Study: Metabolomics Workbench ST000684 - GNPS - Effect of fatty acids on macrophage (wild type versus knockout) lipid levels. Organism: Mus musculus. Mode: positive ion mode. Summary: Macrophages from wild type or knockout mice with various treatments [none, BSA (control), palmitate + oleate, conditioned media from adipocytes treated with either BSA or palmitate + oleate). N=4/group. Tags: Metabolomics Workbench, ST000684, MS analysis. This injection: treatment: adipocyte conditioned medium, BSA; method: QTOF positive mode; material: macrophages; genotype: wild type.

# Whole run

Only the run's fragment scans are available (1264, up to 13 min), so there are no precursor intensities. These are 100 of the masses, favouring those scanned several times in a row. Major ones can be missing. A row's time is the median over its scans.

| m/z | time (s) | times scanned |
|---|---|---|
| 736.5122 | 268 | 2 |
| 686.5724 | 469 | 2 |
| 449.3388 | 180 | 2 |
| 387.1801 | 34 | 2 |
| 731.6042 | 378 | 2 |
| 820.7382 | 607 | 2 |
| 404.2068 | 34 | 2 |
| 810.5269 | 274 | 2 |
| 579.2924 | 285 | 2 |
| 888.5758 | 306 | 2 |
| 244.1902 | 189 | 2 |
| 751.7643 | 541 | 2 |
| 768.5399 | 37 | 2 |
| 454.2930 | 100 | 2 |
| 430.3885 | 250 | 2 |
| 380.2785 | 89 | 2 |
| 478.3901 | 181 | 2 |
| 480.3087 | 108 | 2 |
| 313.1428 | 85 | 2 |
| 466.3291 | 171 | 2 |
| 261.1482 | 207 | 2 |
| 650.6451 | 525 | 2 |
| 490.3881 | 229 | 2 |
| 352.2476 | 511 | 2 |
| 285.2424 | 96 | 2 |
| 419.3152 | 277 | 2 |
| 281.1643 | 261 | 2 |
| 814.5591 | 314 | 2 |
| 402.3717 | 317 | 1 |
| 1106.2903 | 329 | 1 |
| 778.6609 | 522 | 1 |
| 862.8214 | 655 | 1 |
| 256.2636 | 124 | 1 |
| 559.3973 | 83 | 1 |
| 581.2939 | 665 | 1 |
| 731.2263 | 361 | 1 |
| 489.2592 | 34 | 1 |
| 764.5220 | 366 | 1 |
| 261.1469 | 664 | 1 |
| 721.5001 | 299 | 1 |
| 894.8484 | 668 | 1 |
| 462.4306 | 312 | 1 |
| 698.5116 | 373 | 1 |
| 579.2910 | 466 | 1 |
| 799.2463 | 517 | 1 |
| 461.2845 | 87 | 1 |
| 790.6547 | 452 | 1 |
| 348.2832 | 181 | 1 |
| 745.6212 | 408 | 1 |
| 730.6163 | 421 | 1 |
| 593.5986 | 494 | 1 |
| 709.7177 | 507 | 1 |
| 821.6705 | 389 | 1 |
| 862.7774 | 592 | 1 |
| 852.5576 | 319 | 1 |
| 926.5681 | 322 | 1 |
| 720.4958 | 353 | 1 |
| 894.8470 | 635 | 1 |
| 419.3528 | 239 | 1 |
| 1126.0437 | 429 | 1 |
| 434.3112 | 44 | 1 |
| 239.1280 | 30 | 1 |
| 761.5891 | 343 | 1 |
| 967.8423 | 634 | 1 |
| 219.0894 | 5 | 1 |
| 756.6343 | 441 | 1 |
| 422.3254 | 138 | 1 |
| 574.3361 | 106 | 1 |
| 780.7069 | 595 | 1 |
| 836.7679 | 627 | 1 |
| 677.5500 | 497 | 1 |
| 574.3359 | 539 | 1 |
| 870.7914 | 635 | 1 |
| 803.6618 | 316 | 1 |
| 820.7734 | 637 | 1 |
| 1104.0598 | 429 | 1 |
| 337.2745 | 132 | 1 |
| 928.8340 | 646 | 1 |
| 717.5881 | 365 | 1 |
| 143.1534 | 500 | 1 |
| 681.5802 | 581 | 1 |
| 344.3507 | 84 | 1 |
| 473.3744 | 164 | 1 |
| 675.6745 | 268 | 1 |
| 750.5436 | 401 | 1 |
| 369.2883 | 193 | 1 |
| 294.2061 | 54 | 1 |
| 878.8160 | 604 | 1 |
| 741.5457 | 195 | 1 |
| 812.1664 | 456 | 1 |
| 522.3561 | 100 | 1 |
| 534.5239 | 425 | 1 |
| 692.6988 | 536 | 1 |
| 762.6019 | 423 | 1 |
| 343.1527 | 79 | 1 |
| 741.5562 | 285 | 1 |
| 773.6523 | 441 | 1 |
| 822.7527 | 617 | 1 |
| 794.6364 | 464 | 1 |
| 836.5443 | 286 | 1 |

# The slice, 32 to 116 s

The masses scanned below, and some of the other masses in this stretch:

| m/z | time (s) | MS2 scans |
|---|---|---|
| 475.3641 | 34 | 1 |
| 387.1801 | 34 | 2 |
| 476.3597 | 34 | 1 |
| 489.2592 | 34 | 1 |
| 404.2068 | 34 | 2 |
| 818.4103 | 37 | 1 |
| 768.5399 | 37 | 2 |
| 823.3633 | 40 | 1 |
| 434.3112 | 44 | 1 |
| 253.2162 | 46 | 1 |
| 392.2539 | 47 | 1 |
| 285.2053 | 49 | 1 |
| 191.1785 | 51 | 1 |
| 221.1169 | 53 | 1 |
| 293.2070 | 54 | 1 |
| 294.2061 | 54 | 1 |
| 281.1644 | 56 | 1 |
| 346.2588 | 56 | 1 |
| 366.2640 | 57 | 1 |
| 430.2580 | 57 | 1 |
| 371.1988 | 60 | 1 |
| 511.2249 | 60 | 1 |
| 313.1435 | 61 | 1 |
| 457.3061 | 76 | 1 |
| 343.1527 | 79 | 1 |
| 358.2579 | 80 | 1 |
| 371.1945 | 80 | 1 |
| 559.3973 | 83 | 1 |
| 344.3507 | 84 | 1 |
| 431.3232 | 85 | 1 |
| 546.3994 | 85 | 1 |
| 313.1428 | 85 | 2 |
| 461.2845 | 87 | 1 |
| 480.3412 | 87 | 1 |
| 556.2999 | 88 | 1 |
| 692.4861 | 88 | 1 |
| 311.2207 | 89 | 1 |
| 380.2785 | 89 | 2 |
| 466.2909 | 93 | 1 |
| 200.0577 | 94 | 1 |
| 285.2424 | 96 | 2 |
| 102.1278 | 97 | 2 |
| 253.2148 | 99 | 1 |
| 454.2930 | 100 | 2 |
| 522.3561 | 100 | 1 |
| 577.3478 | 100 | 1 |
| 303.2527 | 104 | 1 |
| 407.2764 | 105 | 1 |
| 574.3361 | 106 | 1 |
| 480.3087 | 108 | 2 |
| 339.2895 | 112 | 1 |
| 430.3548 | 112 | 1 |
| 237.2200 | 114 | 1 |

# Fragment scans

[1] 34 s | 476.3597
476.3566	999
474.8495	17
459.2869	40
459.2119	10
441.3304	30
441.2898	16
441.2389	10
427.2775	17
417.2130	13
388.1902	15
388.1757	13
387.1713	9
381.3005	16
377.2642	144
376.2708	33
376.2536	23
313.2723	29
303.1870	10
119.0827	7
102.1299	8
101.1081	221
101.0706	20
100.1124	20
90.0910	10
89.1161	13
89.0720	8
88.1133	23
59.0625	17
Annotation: Fragments with one fitting formula: 101.1081 C5H13N2+, 101.0706 C4H9N2O+, 100.1124 C6H14N+. Formula: undetermined. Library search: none.

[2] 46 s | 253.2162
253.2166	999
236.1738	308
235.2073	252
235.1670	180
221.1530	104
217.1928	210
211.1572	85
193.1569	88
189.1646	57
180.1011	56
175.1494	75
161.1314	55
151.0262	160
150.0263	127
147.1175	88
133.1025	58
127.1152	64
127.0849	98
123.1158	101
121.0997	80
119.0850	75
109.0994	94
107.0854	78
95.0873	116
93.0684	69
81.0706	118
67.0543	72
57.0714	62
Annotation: Tentative composition C16H29O2+. This ion alone may not settle the call.

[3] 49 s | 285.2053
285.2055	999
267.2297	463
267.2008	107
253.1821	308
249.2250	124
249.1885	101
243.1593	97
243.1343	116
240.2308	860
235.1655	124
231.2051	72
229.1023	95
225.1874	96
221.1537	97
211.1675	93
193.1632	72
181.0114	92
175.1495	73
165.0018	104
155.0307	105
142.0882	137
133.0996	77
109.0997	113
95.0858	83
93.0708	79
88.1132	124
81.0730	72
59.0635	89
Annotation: Tentative composition C16H29O4+.

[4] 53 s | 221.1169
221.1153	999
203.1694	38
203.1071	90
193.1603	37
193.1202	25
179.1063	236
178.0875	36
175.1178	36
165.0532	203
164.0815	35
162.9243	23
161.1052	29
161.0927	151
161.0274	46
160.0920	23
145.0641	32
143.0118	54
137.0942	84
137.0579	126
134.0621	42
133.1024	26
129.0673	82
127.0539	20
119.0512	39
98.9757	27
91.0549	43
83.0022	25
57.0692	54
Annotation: Tentative composition C13H17O3+. This spectrum alone may not be enough to confirm it.

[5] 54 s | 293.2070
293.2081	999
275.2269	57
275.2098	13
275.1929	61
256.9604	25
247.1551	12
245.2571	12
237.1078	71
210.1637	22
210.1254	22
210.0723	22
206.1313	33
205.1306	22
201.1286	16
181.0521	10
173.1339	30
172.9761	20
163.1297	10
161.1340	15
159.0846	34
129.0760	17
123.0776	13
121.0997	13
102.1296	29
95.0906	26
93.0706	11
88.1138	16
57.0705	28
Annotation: Fragments with one fitting formula: 93.0706 C7H9+, 57.0705 C4H9+. Formula: undetermined. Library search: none.

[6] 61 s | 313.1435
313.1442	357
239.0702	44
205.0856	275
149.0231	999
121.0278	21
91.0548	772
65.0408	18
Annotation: Likely Benzyl butyl phthalate, CCCCOC(=O)c1ccccc1C(=O)OCc1ccccc1 or a close isomer (C19H20O4, [M+H]+). Likely class: Benzene and substituted derivatives.
Peak assignments:
313.1442 C19H21O4+ precursor
239.0702 C15H11O3+ loss of C4H10O
205.0856 C12H13O3+
149.0231 C8H5O3+
91.0548 C7H7+
Candidates for C19H20O4 [M+H]+, with the chance of each:
0.45 Benzyl butyl phthalate, CCCCOC(=O)c1ccccc1C(=O)OCc1ccccc1
0.55 something else

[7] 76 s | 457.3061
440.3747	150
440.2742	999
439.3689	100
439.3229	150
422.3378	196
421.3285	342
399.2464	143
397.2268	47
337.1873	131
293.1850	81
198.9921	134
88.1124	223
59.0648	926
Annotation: Losses from the precursor: HCl to 421.3285. Fragments with one fitting formula: 88.1124 C5H14N+. Formula: undetermined. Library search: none.

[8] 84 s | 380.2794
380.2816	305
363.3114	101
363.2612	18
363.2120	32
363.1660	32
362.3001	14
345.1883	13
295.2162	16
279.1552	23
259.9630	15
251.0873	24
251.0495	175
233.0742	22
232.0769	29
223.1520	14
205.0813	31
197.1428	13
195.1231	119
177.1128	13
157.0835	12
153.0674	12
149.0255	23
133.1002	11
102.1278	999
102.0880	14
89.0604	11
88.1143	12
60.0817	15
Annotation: Fragments with one fitting formula: 102.1278 C6H16N+. Candidate ion formulas, none certain: C22H38NO4+, score 0.20. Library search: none.

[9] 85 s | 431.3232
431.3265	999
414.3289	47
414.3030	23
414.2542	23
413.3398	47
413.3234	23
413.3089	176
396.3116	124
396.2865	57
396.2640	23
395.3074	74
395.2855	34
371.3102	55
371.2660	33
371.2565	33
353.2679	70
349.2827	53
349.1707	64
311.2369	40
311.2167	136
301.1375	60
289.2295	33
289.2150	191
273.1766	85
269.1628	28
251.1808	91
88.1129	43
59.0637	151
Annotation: Losses from the precursor: H2O + NH3 to 396.2865. Fragments with one fitting formula: 88.1129 C5H14N+. Formula: undetermined. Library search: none.

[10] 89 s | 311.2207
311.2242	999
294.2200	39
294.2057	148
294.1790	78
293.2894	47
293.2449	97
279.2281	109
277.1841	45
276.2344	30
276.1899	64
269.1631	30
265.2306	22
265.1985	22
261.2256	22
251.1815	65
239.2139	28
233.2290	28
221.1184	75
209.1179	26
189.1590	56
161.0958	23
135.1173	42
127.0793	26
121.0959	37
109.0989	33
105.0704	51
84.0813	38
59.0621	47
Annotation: Fragments with one fitting formula: 135.1173 C10H15+, 121.0959 C4H13N2O2+, 105.0704 C8H9+, 84.0813 C5H10N+. Commonly read as 84.0813 (lysine or pipecolate immonium), though other structures fit. Formula: undetermined. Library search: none.

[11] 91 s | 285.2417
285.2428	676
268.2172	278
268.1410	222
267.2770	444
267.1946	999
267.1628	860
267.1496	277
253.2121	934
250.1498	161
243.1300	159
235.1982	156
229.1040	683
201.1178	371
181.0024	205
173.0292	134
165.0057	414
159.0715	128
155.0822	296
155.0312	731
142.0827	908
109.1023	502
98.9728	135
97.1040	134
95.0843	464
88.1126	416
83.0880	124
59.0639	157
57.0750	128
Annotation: Tentative composition C17H33O3+. This scan alone may not settle the call.

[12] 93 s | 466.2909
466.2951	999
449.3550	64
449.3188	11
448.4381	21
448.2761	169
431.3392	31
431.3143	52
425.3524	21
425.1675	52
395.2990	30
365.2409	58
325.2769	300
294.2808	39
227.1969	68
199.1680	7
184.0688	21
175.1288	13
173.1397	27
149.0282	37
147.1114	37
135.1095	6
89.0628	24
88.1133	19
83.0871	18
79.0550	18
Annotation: Tentative composition C22H45NO7P+.

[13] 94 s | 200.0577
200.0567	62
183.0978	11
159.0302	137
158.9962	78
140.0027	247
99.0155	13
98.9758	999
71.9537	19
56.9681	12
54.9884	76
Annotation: Probably not a sample metabolite as such: calcium adduct ion, CaC7H14NO3+.

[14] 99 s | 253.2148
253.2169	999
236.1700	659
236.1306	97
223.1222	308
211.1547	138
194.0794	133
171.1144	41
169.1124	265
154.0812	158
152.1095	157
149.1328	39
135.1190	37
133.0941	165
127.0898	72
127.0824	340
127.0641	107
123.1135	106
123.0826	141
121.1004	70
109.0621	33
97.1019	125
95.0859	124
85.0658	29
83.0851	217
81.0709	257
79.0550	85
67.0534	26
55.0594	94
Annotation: Fragments with one fitting formula: 149.1328 C11H17+, 121.1004 C9H13+, 95.0859 C7H11+, 83.0851 C6H11+. Formula: undetermined. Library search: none.

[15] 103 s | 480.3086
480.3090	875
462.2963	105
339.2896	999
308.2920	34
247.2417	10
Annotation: Probably LPE 18:1, C23H46NO7P, as [M+H]+.
Peak assignments:
480.3090 C23H47NO7P+ precursor
462.2963 C23H45NO6P+ loss of H2O
339.2896 C21H39O3+

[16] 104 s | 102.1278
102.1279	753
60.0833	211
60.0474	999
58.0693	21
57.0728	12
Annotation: Tentative composition C6H16N+.

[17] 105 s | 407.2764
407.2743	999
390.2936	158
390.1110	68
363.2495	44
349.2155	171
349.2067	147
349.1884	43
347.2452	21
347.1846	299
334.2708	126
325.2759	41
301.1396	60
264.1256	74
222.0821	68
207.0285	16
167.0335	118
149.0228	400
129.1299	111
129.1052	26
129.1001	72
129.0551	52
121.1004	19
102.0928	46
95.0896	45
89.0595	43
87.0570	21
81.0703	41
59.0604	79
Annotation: Fragments with one fitting formula: 129.0551 C6H9O3+, 89.0595 C4H9O2+, 81.0703 C6H9+, 59.0604 C2H7N2+. Formula: undetermined. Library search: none.

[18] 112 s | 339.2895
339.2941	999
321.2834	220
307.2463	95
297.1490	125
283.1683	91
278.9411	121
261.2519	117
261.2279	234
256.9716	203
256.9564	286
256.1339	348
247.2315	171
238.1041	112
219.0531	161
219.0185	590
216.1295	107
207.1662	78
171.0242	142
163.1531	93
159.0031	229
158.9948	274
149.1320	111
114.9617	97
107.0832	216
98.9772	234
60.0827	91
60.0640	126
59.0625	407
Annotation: Fragments with one fitting formula: 149.1320 C11H17+. Formula: undetermined. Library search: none.

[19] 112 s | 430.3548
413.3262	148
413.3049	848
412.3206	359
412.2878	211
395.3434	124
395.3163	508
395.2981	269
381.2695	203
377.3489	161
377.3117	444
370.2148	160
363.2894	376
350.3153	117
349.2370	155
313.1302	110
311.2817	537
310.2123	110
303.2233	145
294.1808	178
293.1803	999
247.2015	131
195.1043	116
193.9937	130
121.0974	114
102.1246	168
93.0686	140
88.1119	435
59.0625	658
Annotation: Losses from the precursor: H2O + NH3 to 395.3163. Fragments with one fitting formula: 88.1119 C5H14N+. Formula: undetermined. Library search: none.

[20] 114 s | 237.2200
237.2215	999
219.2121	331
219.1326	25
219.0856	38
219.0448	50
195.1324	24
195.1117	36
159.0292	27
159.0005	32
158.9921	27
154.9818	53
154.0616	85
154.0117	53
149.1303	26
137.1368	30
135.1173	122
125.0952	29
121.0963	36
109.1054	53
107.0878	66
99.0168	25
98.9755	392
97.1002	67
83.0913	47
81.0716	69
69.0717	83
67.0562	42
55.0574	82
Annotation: Tentative composition C16H29O+. Possibly formed in the source.

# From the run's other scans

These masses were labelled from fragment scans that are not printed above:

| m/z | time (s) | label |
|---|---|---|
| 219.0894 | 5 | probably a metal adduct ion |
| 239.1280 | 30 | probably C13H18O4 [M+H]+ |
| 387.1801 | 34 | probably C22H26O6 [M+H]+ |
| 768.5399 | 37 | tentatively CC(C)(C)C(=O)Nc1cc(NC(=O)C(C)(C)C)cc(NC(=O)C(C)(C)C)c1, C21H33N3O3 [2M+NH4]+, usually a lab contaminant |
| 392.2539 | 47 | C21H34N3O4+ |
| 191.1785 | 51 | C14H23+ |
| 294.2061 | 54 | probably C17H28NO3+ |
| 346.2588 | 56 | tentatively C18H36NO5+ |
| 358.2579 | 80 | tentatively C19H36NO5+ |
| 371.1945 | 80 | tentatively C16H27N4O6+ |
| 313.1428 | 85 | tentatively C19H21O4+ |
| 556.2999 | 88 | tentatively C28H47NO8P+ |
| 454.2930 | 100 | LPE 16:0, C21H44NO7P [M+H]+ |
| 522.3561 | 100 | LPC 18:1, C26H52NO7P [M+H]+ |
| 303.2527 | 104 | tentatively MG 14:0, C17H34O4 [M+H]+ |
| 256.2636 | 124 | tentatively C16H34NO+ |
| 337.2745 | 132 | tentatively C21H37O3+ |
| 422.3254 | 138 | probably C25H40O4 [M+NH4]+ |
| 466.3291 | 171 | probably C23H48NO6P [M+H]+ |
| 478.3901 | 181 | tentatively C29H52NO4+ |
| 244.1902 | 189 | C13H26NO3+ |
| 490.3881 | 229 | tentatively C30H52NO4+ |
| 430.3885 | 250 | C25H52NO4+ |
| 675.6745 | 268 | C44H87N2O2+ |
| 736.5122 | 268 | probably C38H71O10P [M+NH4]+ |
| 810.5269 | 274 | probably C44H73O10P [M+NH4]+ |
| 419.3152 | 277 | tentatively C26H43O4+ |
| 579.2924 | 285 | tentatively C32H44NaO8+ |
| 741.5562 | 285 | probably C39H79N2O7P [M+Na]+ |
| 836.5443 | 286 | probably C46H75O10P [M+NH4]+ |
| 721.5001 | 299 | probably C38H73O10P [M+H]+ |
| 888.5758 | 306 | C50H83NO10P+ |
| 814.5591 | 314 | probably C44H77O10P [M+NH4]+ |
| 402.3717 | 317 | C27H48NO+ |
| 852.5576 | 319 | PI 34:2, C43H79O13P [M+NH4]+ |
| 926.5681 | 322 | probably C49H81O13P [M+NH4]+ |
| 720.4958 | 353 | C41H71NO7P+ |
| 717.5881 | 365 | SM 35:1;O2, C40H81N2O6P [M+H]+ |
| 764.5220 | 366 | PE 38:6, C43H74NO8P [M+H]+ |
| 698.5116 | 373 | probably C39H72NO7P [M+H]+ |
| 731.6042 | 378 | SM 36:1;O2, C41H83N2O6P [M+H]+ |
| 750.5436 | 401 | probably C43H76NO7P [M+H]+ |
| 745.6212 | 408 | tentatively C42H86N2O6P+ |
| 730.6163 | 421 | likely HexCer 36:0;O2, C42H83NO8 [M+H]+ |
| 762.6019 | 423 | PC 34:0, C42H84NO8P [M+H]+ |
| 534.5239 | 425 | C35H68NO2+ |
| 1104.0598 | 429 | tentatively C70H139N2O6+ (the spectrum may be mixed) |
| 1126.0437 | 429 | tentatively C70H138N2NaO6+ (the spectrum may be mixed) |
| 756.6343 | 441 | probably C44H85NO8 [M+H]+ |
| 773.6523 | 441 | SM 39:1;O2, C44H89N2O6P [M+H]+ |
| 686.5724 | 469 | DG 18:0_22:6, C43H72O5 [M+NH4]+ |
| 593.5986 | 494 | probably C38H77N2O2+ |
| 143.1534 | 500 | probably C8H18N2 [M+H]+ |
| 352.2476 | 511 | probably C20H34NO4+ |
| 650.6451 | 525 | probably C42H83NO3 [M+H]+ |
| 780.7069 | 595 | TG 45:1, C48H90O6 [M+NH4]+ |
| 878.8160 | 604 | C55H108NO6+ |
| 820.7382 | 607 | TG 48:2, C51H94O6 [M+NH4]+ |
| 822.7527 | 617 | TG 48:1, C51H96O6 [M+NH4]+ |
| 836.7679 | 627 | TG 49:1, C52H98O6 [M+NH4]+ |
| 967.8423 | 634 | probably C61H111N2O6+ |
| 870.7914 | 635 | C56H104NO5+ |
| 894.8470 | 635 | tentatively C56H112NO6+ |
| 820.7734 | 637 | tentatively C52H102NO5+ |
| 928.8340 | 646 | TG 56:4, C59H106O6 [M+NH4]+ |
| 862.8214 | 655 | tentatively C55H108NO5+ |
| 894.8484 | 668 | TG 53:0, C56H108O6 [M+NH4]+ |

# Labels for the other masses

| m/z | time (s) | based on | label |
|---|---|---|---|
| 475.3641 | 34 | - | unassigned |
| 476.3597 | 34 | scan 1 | unassigned |
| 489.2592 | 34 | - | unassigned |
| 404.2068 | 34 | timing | probably [M+NH4]+ of the molecule that gives 387.1801 (C22H26O6) |
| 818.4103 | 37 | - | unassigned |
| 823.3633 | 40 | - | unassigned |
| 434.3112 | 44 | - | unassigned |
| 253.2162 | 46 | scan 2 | tentatively C16H29O2+ |
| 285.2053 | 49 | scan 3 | tentatively C16H29O4+ |
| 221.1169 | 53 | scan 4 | tentatively C13H17O3+ |
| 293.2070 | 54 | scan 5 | unassigned |
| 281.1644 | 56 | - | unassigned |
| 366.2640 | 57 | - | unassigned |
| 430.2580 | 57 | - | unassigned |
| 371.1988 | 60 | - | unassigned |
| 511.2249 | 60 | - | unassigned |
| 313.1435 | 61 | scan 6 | likely Benzyl butyl phthalate or an isomer, C19H20O4 [M+H]+, usually a lab contaminant |
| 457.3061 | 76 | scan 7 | unassigned |
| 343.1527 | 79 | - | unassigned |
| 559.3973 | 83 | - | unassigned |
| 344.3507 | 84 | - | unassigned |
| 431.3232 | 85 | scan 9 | unassigned |
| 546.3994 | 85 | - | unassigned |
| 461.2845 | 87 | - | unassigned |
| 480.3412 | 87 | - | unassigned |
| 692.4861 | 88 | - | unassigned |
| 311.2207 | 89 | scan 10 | unassigned |
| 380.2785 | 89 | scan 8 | unassigned |
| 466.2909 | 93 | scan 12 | tentatively C22H45NO7P+ |
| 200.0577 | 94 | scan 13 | probably a calcium adduct ion |
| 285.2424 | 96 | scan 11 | tentatively C17H33O3+ |
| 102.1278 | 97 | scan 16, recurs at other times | tentatively C6H16N+ (perhaps background, or a peak's tail) |
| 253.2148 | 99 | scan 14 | unassigned |
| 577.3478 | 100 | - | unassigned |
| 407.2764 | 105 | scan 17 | unassigned |
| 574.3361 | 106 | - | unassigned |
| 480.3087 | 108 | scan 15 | likely LPE 18:1, C23H46NO7P [M+H]+ |
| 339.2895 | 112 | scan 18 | unassigned |
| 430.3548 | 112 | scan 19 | unassigned |
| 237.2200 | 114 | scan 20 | tentatively C16H29O+ |
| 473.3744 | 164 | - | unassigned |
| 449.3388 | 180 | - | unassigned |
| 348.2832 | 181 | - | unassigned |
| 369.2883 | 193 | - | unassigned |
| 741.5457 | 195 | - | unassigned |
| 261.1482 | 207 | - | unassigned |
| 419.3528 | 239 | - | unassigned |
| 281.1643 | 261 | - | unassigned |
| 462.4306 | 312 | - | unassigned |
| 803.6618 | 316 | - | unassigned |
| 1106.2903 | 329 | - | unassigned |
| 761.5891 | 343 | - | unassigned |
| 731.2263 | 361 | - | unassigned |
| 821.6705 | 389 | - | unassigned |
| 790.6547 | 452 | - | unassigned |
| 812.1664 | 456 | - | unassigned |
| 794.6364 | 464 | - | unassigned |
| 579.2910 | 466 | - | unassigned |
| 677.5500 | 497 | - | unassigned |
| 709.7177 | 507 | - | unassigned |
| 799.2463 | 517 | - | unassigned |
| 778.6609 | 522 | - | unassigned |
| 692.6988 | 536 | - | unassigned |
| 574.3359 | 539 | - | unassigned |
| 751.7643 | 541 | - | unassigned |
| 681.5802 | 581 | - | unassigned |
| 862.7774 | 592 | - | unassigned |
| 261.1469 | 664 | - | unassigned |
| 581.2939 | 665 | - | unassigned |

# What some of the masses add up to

- At 34 s, 2 masses probably come from one molecule, C22H26O6: 387.1801 [M+H]+ and 404.2068 [M+NH4]+.